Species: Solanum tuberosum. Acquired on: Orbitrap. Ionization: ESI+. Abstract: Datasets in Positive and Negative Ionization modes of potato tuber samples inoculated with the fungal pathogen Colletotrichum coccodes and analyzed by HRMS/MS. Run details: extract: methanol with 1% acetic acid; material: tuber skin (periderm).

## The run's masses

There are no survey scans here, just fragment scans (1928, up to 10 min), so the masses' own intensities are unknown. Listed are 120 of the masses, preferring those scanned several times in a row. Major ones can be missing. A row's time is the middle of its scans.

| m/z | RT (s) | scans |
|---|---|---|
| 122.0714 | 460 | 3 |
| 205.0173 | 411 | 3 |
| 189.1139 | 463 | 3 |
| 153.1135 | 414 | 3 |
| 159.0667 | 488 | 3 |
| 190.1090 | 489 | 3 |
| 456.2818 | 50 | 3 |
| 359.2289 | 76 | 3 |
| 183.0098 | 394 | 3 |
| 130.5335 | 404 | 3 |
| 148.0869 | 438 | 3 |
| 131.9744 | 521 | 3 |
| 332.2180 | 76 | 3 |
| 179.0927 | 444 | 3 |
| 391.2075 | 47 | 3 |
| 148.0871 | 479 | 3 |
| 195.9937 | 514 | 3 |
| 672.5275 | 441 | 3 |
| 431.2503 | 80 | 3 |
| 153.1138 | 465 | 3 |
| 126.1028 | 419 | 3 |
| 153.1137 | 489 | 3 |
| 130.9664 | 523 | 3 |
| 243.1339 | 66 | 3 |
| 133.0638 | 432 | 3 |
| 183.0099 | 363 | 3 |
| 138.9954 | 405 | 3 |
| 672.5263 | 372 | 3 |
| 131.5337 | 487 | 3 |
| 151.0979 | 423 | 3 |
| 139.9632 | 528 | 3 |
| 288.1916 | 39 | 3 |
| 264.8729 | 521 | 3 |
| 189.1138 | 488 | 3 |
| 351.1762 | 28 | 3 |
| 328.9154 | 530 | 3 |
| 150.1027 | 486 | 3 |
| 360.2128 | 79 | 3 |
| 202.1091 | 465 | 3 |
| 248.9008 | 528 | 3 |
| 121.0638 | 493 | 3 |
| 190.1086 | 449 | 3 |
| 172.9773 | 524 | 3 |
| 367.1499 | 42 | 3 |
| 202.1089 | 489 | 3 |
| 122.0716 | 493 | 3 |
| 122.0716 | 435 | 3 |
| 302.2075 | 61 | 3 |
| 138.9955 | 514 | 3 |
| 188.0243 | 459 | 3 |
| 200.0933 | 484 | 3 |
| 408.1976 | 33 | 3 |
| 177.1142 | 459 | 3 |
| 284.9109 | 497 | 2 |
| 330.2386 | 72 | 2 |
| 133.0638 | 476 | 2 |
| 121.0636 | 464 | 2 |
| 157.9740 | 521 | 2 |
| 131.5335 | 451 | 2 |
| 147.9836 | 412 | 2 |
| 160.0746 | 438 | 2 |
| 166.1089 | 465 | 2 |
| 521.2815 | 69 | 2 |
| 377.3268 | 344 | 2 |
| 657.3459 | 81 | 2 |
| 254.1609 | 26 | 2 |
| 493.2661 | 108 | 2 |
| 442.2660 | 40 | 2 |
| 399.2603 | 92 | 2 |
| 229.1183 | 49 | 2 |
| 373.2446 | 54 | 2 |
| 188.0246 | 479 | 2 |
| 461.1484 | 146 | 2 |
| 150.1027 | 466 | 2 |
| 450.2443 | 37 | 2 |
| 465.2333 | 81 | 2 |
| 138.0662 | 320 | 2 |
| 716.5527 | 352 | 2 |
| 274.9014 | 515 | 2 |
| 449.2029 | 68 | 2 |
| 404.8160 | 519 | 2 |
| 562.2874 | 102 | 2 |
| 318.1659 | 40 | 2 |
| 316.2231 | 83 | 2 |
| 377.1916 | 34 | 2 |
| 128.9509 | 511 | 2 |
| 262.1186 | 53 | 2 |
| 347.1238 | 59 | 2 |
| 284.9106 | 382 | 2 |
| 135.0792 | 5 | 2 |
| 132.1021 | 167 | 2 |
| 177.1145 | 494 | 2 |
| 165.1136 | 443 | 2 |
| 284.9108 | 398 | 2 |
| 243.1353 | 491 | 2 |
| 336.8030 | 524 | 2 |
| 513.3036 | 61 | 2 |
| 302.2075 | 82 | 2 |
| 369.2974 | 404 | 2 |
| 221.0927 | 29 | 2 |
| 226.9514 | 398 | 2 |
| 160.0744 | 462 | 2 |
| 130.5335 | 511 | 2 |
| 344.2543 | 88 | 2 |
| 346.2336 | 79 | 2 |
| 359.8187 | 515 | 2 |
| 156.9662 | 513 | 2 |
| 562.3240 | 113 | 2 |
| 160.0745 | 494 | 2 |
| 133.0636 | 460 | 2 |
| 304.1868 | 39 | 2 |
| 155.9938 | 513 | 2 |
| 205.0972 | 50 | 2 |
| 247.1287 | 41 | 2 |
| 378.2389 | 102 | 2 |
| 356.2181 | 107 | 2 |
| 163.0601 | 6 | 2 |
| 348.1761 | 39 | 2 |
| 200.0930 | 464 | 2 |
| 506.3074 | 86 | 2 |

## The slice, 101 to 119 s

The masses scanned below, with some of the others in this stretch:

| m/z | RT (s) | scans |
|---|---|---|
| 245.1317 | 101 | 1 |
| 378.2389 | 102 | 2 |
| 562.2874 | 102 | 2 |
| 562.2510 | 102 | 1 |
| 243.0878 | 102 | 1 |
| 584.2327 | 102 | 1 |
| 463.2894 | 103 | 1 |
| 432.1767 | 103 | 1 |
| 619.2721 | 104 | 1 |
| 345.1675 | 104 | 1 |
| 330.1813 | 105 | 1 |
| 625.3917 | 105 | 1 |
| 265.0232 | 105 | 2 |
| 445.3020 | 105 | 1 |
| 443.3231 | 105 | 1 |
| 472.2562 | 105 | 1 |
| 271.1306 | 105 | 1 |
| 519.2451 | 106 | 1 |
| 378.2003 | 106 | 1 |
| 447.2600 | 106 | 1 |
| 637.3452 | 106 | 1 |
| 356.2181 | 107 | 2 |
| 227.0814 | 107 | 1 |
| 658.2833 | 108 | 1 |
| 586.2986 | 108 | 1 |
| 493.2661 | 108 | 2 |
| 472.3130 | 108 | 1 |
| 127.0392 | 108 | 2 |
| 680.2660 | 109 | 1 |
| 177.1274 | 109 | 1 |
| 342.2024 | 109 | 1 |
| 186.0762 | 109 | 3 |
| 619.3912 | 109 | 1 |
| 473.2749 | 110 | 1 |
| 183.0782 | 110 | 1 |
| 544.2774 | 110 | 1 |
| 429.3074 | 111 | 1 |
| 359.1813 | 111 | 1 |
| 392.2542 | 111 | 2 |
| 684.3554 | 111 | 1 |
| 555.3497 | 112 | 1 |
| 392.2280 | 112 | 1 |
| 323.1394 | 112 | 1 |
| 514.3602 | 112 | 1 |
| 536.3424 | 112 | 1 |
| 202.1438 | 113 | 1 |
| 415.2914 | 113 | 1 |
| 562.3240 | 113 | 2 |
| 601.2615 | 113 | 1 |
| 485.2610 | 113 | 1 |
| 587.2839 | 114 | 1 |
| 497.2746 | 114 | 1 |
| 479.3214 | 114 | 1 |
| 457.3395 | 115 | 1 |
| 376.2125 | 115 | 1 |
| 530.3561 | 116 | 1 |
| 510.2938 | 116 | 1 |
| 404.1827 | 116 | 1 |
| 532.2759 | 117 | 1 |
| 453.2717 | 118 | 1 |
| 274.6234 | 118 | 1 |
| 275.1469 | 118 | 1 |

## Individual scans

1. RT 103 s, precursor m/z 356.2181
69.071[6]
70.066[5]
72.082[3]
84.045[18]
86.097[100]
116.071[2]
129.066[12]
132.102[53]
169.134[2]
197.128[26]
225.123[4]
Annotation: The ion is C17H30N3O5+.
Annotated peaks:
m/z 197.128 C10H17N2O2+ (C7H13NO3 lost)
m/z 132.102 C6H14NO2+
m/z 129.066 C5H9N2O2+
m/z 86.097 C5H12N+
m/z 84.045 C4H6NO+
m/z 70.066 C4H8N+
m/z 69.071 C5H9+

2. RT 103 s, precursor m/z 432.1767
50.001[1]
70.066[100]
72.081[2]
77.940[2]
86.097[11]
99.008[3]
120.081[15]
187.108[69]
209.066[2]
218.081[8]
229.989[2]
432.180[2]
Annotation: Ion C21H26N3O7+, likely [M+H]+ of C21H25N3O7; structure open.
Annotated peaks:
m/z 432.180 precursor
m/z 218.081 C12H12NO3+
m/z 187.108 C8H15N2O3+
m/z 120.081 C8H10N+
m/z 86.097 C5H12N+
m/z 70.066 C4H8N+
Possible structures for C21H25N3O7 [M+H]+ (probability):
CC(NC(=O)C1CCCN1C(=O)C(Cc1ccccc1)NC(=O)C=CC(=O)O)C(=O)O (in silico): 0.10
none of these: 0.90

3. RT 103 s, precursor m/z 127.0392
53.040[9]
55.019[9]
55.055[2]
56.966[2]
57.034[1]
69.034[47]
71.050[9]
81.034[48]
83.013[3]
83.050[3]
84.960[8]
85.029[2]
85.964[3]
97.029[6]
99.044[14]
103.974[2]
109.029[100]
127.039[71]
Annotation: The ion is C6H7O3+.
Annotated peaks:
m/z 127.039 precursor
m/z 109.029 C6H5O2+ (H2O lost)
m/z 99.044 C5H7O2+ (CO lost)
m/z 97.029 C5H5O2+ (CH2O lost)
m/z 81.034 C5H5O+ (CH2O2 lost)
m/z 71.050 C4H7O+ (C2O2 lost)
m/z 69.034 C4H5O+ (C2H2O2 lost)
m/z 55.019 C3H3O+ (C3H4O2 lost)
m/z 53.040 C4H5+ (C2H2O3 lost)

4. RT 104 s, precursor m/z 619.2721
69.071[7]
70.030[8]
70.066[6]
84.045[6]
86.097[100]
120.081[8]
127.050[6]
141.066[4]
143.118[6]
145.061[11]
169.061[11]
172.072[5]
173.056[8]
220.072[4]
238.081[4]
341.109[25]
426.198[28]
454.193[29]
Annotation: Small ions: 173.056 C6H9N2O4+, 169.061 C7H9N2O3+, 145.061 C5H9N2O3+, 143.118 C7H15N2O+, 127.050 C5H7N2O2+, 120.081 C8H10N+, 86.097 C5H12N+, 84.045 C4H6NO+, 69.071 C5H9+. Possible markers: 86.097 (leucine or isoleucine immonium).

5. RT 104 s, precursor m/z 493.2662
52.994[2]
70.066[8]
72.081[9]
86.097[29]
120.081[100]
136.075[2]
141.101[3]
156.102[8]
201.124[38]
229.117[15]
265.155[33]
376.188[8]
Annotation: Ion C24H37N4O7+, likely [M+H]+ of C24H36N4O7; structure open.
Annotated peaks:
m/z 376.188 C19H26N3O5+ (C5H11NO2 lost)
m/z 265.155 C14H21N2O3+
m/z 201.124 C9H17N2O3+
m/z 156.102 C8H14NO2+
m/z 120.081 C8H10N+
m/z 86.097 C5H12N+
m/z 72.081 C4H10N+
m/z 70.066 C4H8N+
Possible structures for C24H36N4O7 [M+H]+ (probability):
Asp-Leu-Phe-Val, CC(C)CC(NC(=O)C(N)CC(=O)O)C(=O)NC(Cc1ccccc1)C(=O)NC(C(=O)O)C(C)C: 0.08
CC(C)CC(N)C(=O)NC(CC(=O)O)C(=O)NC(Cc1ccccc1)C(=O)NC(C(=O)O)C(C)C (in silico): 0.03
none of these: 0.89

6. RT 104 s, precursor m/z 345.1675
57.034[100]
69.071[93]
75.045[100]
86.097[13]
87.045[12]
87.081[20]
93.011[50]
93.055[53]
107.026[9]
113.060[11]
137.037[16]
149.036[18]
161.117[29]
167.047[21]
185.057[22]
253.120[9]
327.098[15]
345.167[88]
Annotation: Small ions: 161.117 C8H17O3+, 113.060 C6H9O2+, 93.055 C3H9O3+, 87.081 C5H11O+, 87.045 C4H7O2+, 86.097 C5H12N+.

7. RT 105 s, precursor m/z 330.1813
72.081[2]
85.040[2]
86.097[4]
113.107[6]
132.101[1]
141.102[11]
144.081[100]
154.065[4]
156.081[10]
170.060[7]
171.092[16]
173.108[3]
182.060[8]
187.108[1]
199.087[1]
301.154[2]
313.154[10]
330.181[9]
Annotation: Ion C18H24N3O3+, likely [M+H]+ of C18H23N3O3; structure open.
Annotated peaks:
m/z 330.181 precursor
m/z 313.154 C18H21N2O3+ (NH3 lost)
m/z 182.060 C12H8NO+ (C6H16N2O2 lost)
m/z 171.092 C11H11N2+ (C7H13NO3 lost)
m/z 170.060 C11H8NO+ (C7H16N2O2 lost)
m/z 156.081 C11H10N+ (C7H14N2O3 lost)
m/z 144.081 C10H10N+ (C8H14N2O3 lost)
m/z 141.102 C7H13N2O+ (C11H11NO2 lost)
m/z 113.107 C6H13N2+
m/z 86.097 C5H12N+
Possible structures for C18H23N3O3 [M+H]+ (probability):
CC(C)CC(NC(=O)C1Cc2c([nH]c3ccccc23)CN1)C(=O)O (in silico): 0.10
CCC(C)C(NC(=O)C1Cc2c([nH]c3ccccc23)CN1)C(=O)O (in silico): 0.03
none of these: 0.87

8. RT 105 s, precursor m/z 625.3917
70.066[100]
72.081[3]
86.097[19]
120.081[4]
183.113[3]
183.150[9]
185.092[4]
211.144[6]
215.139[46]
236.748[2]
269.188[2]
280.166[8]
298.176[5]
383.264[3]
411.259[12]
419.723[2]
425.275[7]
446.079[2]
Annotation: Ion C30H53N6O8+, likely [M+H]+ of C30H52N6O8; structure open.
Annotated peaks:
m/z 411.259 C20H35N4O5+
m/z 280.166 C14H22N3O3+
m/z 215.139 C10H19N2O3+
m/z 211.144 C11H19N2O2+
m/z 185.092 C8H13N2O3+
m/z 183.150 C10H19N2O+
m/z 120.081 C8H10N+
m/z 86.097 C5H12N+
m/z 70.066 C4H8N+

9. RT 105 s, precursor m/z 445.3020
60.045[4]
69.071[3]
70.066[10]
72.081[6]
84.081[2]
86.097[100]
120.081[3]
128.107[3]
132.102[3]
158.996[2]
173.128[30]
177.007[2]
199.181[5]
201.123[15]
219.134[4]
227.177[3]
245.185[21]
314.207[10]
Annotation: Ion C21H41N4O6+, likely [M+H]+ of C21H40N4O6; structure open.
Annotated peaks:
m/z 314.207 C15H28N3O4+ (C6H13NO2 lost)
m/z 245.185 C12H25N2O3+
m/z 201.123 C9H17N2O3+
m/z 199.181 C11H23N2O+
m/z 173.128 C8H17N2O2+
m/z 86.097 C5H12N+
m/z 72.081 C4H10N+
m/z 70.066 C4H8N+
m/z 60.045 C2H6NO+

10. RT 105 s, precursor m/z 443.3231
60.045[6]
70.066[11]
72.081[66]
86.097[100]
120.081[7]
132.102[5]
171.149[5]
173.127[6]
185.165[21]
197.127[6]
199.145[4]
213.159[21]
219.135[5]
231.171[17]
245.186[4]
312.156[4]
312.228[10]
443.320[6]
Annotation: Ion C22H43N4O5+, likely [M+H]+ of C22H42N4O5; structure open.
Annotated peaks:
m/z 443.320 precursor
m/z 312.228 C16H30N3O3+ (C6H13NO2 lost)
m/z 245.186 C12H25N2O3+ (C10H18N2O2 lost)
m/z 231.171 C11H23N2O3+
m/z 219.135 C9H19N2O4+
m/z 199.145 C10H19N2O2+
m/z 185.165 C10H21N2O+
m/z 171.149 C9H19N2O+
m/z 132.102 C6H14NO2+
m/z 120.081 C8H10N+
m/z 86.097 C5H12N+
m/z 72.081 C4H10N+
m/z 70.066 C4H8N+
m/z 60.045 C2H6NO+

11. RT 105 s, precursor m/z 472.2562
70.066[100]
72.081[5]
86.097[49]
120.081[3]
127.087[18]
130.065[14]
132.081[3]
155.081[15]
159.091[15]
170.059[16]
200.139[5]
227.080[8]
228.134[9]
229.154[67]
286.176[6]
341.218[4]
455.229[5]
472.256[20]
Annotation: Small ions: 159.091 C10H11N2+, 155.081 C7H11N2O2+, 130.065 C9H8N+, 127.087 C6H11N2O+, 86.097 C5H12N+. Possible markers: 159.091 (tryptophan immonium), 86.097 (leucine or isoleucine immonium).

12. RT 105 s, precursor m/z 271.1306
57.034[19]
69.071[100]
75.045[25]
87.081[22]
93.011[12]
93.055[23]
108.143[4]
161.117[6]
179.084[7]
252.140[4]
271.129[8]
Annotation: Small ions: 161.117 C8H17O3+, 93.055 C3H9O3+, 87.081 C5H11O+.

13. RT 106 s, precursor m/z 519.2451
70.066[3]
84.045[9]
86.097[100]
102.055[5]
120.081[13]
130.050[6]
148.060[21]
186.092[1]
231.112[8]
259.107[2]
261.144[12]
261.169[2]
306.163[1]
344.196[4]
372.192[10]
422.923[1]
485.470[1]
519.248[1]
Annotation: Ion C25H35N4O8+, likely [M+H]+ of C25H34N4O8; structure open.
Annotated peaks:
m/z 519.248 precursor
m/z 372.192 C20H26N3O4+ (C5H9NO4 lost)
m/z 261.144 C11H21N2O5+
m/z 148.060 C5H10NO4+
m/z 130.050 C5H8NO3+
m/z 120.081 C8H10N+
m/z 102.055 C4H8NO2+
m/z 86.097 C5H12N+
m/z 84.045 C4H6NO+
Possible structures for C25H34N4O8 [M+H]+ (probability):
CC(C)CC(NC(=O)C(Cc1ccccc1)NC(=O)C1CCC(=O)N1)C(=O)NC(CCC(=O)O)C(=O)O (in silico): 0.13
none of these: 0.87

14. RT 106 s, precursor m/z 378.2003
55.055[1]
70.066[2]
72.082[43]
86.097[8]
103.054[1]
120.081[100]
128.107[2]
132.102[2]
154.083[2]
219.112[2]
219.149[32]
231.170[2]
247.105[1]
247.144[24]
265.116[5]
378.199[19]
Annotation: The ion is C17H29N3NaO5+. Another ion of the same compound would help confirm this.
Annotated peaks:
m/z 378.199 precursor
m/z 265.116 C11H18N2NaO4+ (C6H11NO lost)
m/z 247.144 C14H19N2O2+
m/z 219.149 C13H19N2O+ (C4H10NNaO4 lost)
m/z 120.081 C8H10N+
m/z 86.097 C5H12N+
m/z 72.082 C4H10N+

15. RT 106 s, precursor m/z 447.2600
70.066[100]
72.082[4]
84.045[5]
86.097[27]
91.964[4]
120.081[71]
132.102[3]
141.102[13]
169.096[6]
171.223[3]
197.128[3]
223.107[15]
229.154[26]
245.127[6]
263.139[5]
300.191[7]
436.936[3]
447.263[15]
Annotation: Ion C23H35N4O5+, likely [M+H]+ of C23H34N4O5; structure open.
Annotated peaks:
m/z 447.263 precursor
m/z 263.139 C14H19N2O3+ (C9H16N2O2 lost)
m/z 229.154 C11H21N2O3+
m/z 223.107 C11H15N2O3+
m/z 169.096 C8H13N2O2+
m/z 141.102 C7H13N2O+
m/z 120.081 C8H10N+
m/z 86.097 C5H12N+
m/z 84.045 C4H6NO+
m/z 72.082 C4H10N+
m/z 70.066 C4H8N+

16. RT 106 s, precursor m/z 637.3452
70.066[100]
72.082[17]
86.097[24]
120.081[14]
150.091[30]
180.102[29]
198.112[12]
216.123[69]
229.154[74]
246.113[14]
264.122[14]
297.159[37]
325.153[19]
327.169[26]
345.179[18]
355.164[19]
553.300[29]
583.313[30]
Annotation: Small ions: 150.091 C9H12NO+, 120.081 C8H10N+.

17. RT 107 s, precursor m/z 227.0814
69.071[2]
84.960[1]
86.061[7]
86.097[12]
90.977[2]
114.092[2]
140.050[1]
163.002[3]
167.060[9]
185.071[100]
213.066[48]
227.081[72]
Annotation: [M+H]+ of C13H10N2O2; best candidate, uncertain: methyl 9H-pyrido[3,4-b]indole-3-carboxylate, COC(=O)c1cc2c(cn1)[nH]c1ccccc12.
Annotated peaks:
m/z 227.081 precursor
m/z 213.066 C12H9N2O2+ (CH2 lost)
m/z 185.071 C11H9N2O+ (C2H2O lost)
m/z 167.060 C11H7N2+ (C2H4O2 lost)
Possible structures for C13H10N2O2 [M+H]+ (probability):
methyl 9H-pyrido[3,4-b]indole-3-carboxylate, COC(=O)c1cc2c(cn1)[nH]c1ccccc12: 0.62
COC(=O)c1nccc2c1[nH]c1ccccc12: 0.12
none of these: 0.26

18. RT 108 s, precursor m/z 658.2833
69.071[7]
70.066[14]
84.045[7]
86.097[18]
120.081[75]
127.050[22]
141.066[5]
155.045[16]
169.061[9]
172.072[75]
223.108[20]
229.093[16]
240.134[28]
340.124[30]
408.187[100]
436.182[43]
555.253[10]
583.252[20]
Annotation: Losses from the precursor: C2H5NO2 to 583.252. Small ions: 172.072 C6H10N3O3+, 169.061 C7H9N2O3+, 155.045 C6H7N2O3+, 141.066 C6H9N2O2+, 127.050 C5H7N2O2+, 120.081 C8H10N+, 86.097 C5H12N+. Possible markers: 120.081 (phenylalanine immonium).

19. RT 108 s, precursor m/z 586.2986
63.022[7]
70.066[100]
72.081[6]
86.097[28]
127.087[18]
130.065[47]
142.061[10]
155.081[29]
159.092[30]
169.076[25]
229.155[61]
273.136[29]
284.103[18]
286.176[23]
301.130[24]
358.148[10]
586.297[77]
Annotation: Ion C28H40N7O7+, likely [M+H]+ of C28H39N7O7; structure open.
Annotated peaks:
m/z 586.297 precursor
m/z 358.148 C12H20N7O6+
m/z 286.176 C11H22N6O3+•
m/z 284.103 C15H14N3O3+
m/z 273.136 C14H17N4O2+
m/z 229.155 C11H21N2O3+
m/z 169.076 C11H9N2+
m/z 159.092 C10H11N2+
m/z 155.081 C7H11N2O2+
m/z 142.061 C5H8N3O2+
m/z 130.065 C9H8N+
m/z 127.087 C6H11N2O+
m/z 86.097 C5H12N+
m/z 72.081 C4H10N+
m/z 70.066 C4H8N+
m/z 63.022 C5H3+

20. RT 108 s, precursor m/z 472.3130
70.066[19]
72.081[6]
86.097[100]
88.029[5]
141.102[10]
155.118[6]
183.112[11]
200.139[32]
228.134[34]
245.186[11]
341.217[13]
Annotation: Ion C22H42N5O6+, likely [M+H]+ of C22H41N5O6; structure open.
Annotated peaks:
m/z 245.186 C12H25N2O3+
m/z 228.134 C10H18N3O3+
m/z 200.139 C9H18N3O2+
m/z 183.112 C9H15N2O2+
m/z 155.118 C8H15N2O+
m/z 141.102 C7H13N2O+
m/z 86.097 C5H12N+
m/z 72.081 C4H10N+
m/z 70.066 C4H8N+

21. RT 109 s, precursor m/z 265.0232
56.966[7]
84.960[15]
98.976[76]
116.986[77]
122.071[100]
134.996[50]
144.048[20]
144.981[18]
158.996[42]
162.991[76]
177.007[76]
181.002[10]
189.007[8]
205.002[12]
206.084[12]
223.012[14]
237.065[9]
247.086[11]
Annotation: Losses from the precursor: C2H2O to 223.012, C2H4O2 to 205.002, C6H12O6 to 84.960.

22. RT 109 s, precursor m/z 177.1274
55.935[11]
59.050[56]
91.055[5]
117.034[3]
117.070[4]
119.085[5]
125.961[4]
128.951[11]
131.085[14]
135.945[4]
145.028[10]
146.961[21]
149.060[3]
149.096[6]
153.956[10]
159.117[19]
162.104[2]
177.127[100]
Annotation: The ion is C12H17O+.
Annotated peaks:
m/z 177.127 precursor
m/z 159.117 C12H15+ (H2O lost)
m/z 149.096 C10H13O+ (C2H4 lost)
m/z 131.085 C10H11+ (C2H6O lost)
m/z 119.085 C9H11+ (C3H6O lost)
m/z 117.070 C9H9+ (C3H8O lost)
m/z 91.055 C7H7+ (C5H10O lost)
m/z 59.050 C3H7O+ (C9H10 lost)

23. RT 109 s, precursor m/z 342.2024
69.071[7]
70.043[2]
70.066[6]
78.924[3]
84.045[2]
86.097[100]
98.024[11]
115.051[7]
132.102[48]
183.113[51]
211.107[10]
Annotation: Ion C16H28N3O5+, likely [M+H]+ of C16H27N3O5; structure open.
Annotated peaks:
m/z 211.107 C10H15N2O3+ (C6H13NO2 lost)
m/z 183.113 C9H15N2O2+ (C7H13NO3 lost)
m/z 132.102 C6H14NO2+
m/z 115.051 C4H7N2O2+
m/z 98.024 C4H4NO2+
m/z 86.097 C5H12N+
m/z 70.066 C4H8N+
m/z 69.071 C5H9+
Possible structures for C16H27N3O5 [M+H]+ (probability):
CC(C)CC(NC(=O)C(NC(=O)C1CCC(=O)N1)C(C)C)C(=O)O (in silico): 0.09
CCC(C)C(NC(=O)C(NC(=O)C1CCC(=O)N1)C(C)C)C(=O)O (in silico): 0.04
none of these: 0.87

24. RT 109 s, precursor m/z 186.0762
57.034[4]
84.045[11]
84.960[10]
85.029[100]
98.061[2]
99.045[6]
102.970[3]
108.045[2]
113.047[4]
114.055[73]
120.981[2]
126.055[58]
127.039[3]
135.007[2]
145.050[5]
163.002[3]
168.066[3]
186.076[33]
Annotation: The ion is C8H12NO4+.
Annotated peaks:
m/z 186.076 precursor
m/z 145.050 C6H9O4+ (C2H3N lost)
m/z 126.055 C6H8NO2+ (C2H4O2 lost)
m/z 114.055 C5H8NO2+ (C3H4O2 lost)
m/z 99.045 C5H7O2+ (C3H5NO2 lost)
m/z 85.029 C4H5O2+ (C4H7NO2 lost)
m/z 84.045 C4H6NO+ (C4H6O3 lost)
m/z 57.034 C3H5O+ (C5H7NO3 lost)

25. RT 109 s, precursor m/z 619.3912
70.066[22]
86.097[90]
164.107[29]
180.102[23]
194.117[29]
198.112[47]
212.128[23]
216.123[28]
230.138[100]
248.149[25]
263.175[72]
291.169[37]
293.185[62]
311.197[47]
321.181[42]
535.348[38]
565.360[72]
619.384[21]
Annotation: Formula candidates: C29H55N4O10+, score 0.23. Losses from the precursor: 3 H2O to 565.360. Small ions: 164.107 C10H14NO+, 86.097 C5H12N+. Possible markers: 86.097 (leucine or isoleucine immonium).

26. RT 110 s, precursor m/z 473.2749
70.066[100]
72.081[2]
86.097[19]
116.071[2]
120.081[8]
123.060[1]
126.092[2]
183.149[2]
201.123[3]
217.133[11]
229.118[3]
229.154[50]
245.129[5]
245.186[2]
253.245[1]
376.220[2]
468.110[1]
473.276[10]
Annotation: The ion is C25H37N4O5+. Class: Polypeptides.
Annotated peaks:
m/z 473.276 precursor
m/z 245.129 C14H17N2O2+
m/z 229.154 C11H21N2O3+
m/z 217.133 C13H17N2O+
m/z 120.081 C8H10N+
m/z 86.097 C5H12N+
m/z 70.066 C4H8N+

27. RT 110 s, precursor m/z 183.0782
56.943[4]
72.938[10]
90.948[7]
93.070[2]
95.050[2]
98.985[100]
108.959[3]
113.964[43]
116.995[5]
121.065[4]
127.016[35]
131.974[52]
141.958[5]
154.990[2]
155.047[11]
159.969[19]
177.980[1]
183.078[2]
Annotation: C6H15O4P, seen as [M+H]+; assigned to Triethyl phosphate, CCOP(=O)(OCC)OCC.
Annotated peaks:
m/z 183.078 precursor
m/z 155.047 C4H12O4P+ (C2H4 lost)
m/z 127.016 C2H8O4P+ (C4H8 lost)
m/z 98.985 H4O4P+ (C6H12 lost)
Possible structures for C6H15O4P [M+H]+ (probability):
Triethyl phosphate, CCOP(=O)(OCC)OCC: 0.96
none of these: 0.04

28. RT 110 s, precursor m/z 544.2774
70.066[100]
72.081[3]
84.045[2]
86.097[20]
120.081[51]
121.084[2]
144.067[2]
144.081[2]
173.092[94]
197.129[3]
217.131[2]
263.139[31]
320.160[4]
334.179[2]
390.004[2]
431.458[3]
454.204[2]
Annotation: Tentative composition C27H38N5O7+. Another ion of the same compound would help confirm this.
Annotated peaks:
m/z 320.160 C16H22N3O4+
m/z 263.139 C14H19N2O3+
m/z 173.092 C7H13N2O3+
m/z 120.081 C8H10N+
m/z 86.097 C5H12N+
m/z 70.066 C4H8N+

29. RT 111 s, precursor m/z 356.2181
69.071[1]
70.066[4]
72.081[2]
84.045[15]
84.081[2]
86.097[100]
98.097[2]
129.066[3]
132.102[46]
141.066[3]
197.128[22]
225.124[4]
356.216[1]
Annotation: The ion is C17H30N3O5+.
Annotated peaks:
m/z 356.216 precursor
m/z 197.128 C10H17N2O2+ (C7H13NO3 lost)
m/z 132.102 C6H14NO2+
m/z 86.097 C5H12N+
m/z 84.045 C4H6NO+

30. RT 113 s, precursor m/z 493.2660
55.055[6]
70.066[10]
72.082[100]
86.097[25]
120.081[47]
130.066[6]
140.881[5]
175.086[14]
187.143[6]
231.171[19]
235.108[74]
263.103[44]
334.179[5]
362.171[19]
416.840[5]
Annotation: Ion C24H37N4O7+, likely [M+H]+ of C24H36N4O7; structure open. Class: Polypeptides.
Annotated peaks:
m/z 362.171 C18H24N3O5+ (C6H13NO2 lost)
m/z 263.103 C13H15N2O4+
m/z 235.108 C12H15N2O3+
m/z 231.171 C11H23N2O3+
m/z 187.143 C9H19N2O2+
m/z 175.086 C10H11N2O+
m/z 130.066 C9H8N+
m/z 120.081 C8H10N+
m/z 86.097 C5H12N+
m/z 72.082 C4H10N+
m/z 70.066 C4H8N+
m/z 55.055 C4H7+

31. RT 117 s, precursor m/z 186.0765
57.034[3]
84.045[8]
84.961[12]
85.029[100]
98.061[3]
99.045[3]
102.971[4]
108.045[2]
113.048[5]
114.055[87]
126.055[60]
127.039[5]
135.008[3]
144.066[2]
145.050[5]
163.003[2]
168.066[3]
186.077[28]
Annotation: The ion is C8H12NO4+.
Annotated peaks:
m/z 186.077 precursor
m/z 145.050 C6H9O4+ (C2H3N lost)
m/z 127.039 C6H7O3+ (C2H5NO lost)
m/z 126.055 C6H8NO2+ (C2H4O2 lost)
m/z 114.055 C5H8NO2+ (C3H4O2 lost)
m/z 85.029 C4H5O2+ (C4H7NO2 lost)
m/z 84.045 C4H6NO+ (C4H6O3 lost)

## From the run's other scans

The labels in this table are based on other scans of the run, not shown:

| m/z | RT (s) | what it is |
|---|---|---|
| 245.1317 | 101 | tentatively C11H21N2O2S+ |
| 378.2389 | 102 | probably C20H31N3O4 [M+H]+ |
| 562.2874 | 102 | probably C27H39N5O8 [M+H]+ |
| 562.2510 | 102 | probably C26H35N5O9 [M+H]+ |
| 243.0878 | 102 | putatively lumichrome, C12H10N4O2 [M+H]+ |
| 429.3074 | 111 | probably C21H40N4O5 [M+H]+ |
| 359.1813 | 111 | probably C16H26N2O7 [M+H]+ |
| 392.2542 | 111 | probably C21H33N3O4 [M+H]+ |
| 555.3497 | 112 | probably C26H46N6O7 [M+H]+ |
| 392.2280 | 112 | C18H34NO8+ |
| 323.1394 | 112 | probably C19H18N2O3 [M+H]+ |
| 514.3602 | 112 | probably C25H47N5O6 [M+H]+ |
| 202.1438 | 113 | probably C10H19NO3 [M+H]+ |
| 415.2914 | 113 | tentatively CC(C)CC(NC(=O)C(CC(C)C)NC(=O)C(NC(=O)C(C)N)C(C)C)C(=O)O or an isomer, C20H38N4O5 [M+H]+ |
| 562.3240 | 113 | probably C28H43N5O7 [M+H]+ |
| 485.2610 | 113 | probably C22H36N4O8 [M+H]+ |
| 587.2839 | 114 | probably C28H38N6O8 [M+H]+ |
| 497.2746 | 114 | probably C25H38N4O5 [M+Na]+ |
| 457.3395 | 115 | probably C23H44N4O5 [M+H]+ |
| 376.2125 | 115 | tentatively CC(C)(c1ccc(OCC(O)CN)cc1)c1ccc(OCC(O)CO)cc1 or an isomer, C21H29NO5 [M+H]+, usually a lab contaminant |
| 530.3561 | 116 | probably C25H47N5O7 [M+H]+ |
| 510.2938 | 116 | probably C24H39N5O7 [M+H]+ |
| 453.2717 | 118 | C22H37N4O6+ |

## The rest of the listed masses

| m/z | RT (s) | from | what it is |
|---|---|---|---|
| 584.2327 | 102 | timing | probably [M+Na]+ of the molecule that gives 562.2510 (C26H35N5O9) |
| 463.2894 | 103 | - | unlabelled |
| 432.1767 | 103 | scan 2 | probably C21H25N3O7 [M+H]+ |
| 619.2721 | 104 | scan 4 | unlabelled |
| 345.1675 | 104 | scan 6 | unlabelled |
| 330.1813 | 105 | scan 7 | probably C18H23N3O3 [M+H]+ |
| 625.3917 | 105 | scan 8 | probably C30H52N6O8 [M+H]+ |
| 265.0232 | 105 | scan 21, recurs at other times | unlabelled (perhaps background, or a peak's tail) |
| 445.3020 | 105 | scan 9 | probably C21H40N4O6 [M+H]+ |
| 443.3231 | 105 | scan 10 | probably C22H42N4O5 [M+H]+ |
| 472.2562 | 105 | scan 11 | unlabelled |
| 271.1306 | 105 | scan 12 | unlabelled |
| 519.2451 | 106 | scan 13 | probably C25H34N4O8 [M+H]+ |
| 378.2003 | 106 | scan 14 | probably C17H29N3NaO5+ |
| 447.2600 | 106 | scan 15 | probably C23H34N4O5 [M+H]+ |
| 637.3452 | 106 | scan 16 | unlabelled |
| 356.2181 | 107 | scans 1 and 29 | C17H30N3O5+ |
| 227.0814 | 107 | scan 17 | tentatively methyl 9H-pyrido[3,4-b]indole-3-carboxylate, C13H10N2O2 [M+H]+ |
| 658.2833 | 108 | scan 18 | unlabelled |
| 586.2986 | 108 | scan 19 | probably C28H39N7O7 [M+H]+ |
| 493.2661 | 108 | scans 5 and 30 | probably C24H36N4O7 [M+H]+ |
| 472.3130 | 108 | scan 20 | probably C22H41N5O6 [M+H]+ |
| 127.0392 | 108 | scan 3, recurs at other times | C6H7O3+ (perhaps background, or a peak's tail) |
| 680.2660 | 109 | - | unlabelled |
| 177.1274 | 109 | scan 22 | C12H17O+ |
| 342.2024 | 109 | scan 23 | probably C16H27N3O5 [M+H]+ |
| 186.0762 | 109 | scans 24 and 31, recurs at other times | C8H12NO4+ (perhaps background, or a peak's tail) |
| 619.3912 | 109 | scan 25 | unlabelled |
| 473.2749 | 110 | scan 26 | C25H37N4O5+ |
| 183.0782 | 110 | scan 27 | Triethyl phosphate, C6H15O4P [M+H]+, usually a lab contaminant |
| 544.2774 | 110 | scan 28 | tentatively C27H38N5O7+ |
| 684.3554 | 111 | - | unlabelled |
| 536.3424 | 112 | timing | probably [M+Na]+ of the molecule that gives 514.3602 (C25H47N5O6) |
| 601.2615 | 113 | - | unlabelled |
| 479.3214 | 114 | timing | probably [M+Na]+ of the molecule that gives 457.3395 (C23H44N4O5) |
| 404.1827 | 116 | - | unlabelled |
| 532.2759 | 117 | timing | probably [M+Na]+ of the molecule that gives 510.2938 (C24H39N5O7) |
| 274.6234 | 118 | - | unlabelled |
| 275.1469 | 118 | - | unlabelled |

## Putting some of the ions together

- At 102 s, 2 masses probably come from one molecule, C26H35N5O9: 562.2510 [M+H]+ and 584.2327 [M+Na]+.
- At 112 s, 2 masses probably come from one molecule, C25H47N5O6: 514.3602 [M+H]+ and 536.3424 [M+Na]+.
- At 115 s, 2 masses probably come from one molecule, C23H44N4O5: 457.3395 [M+H]+ and 479.3214 [M+Na]+.
- At 116 s, 2 masses probably come from one molecule, C24H39N5O7: 510.2938 [M+H]+ and 532.2759 [M+Na]+.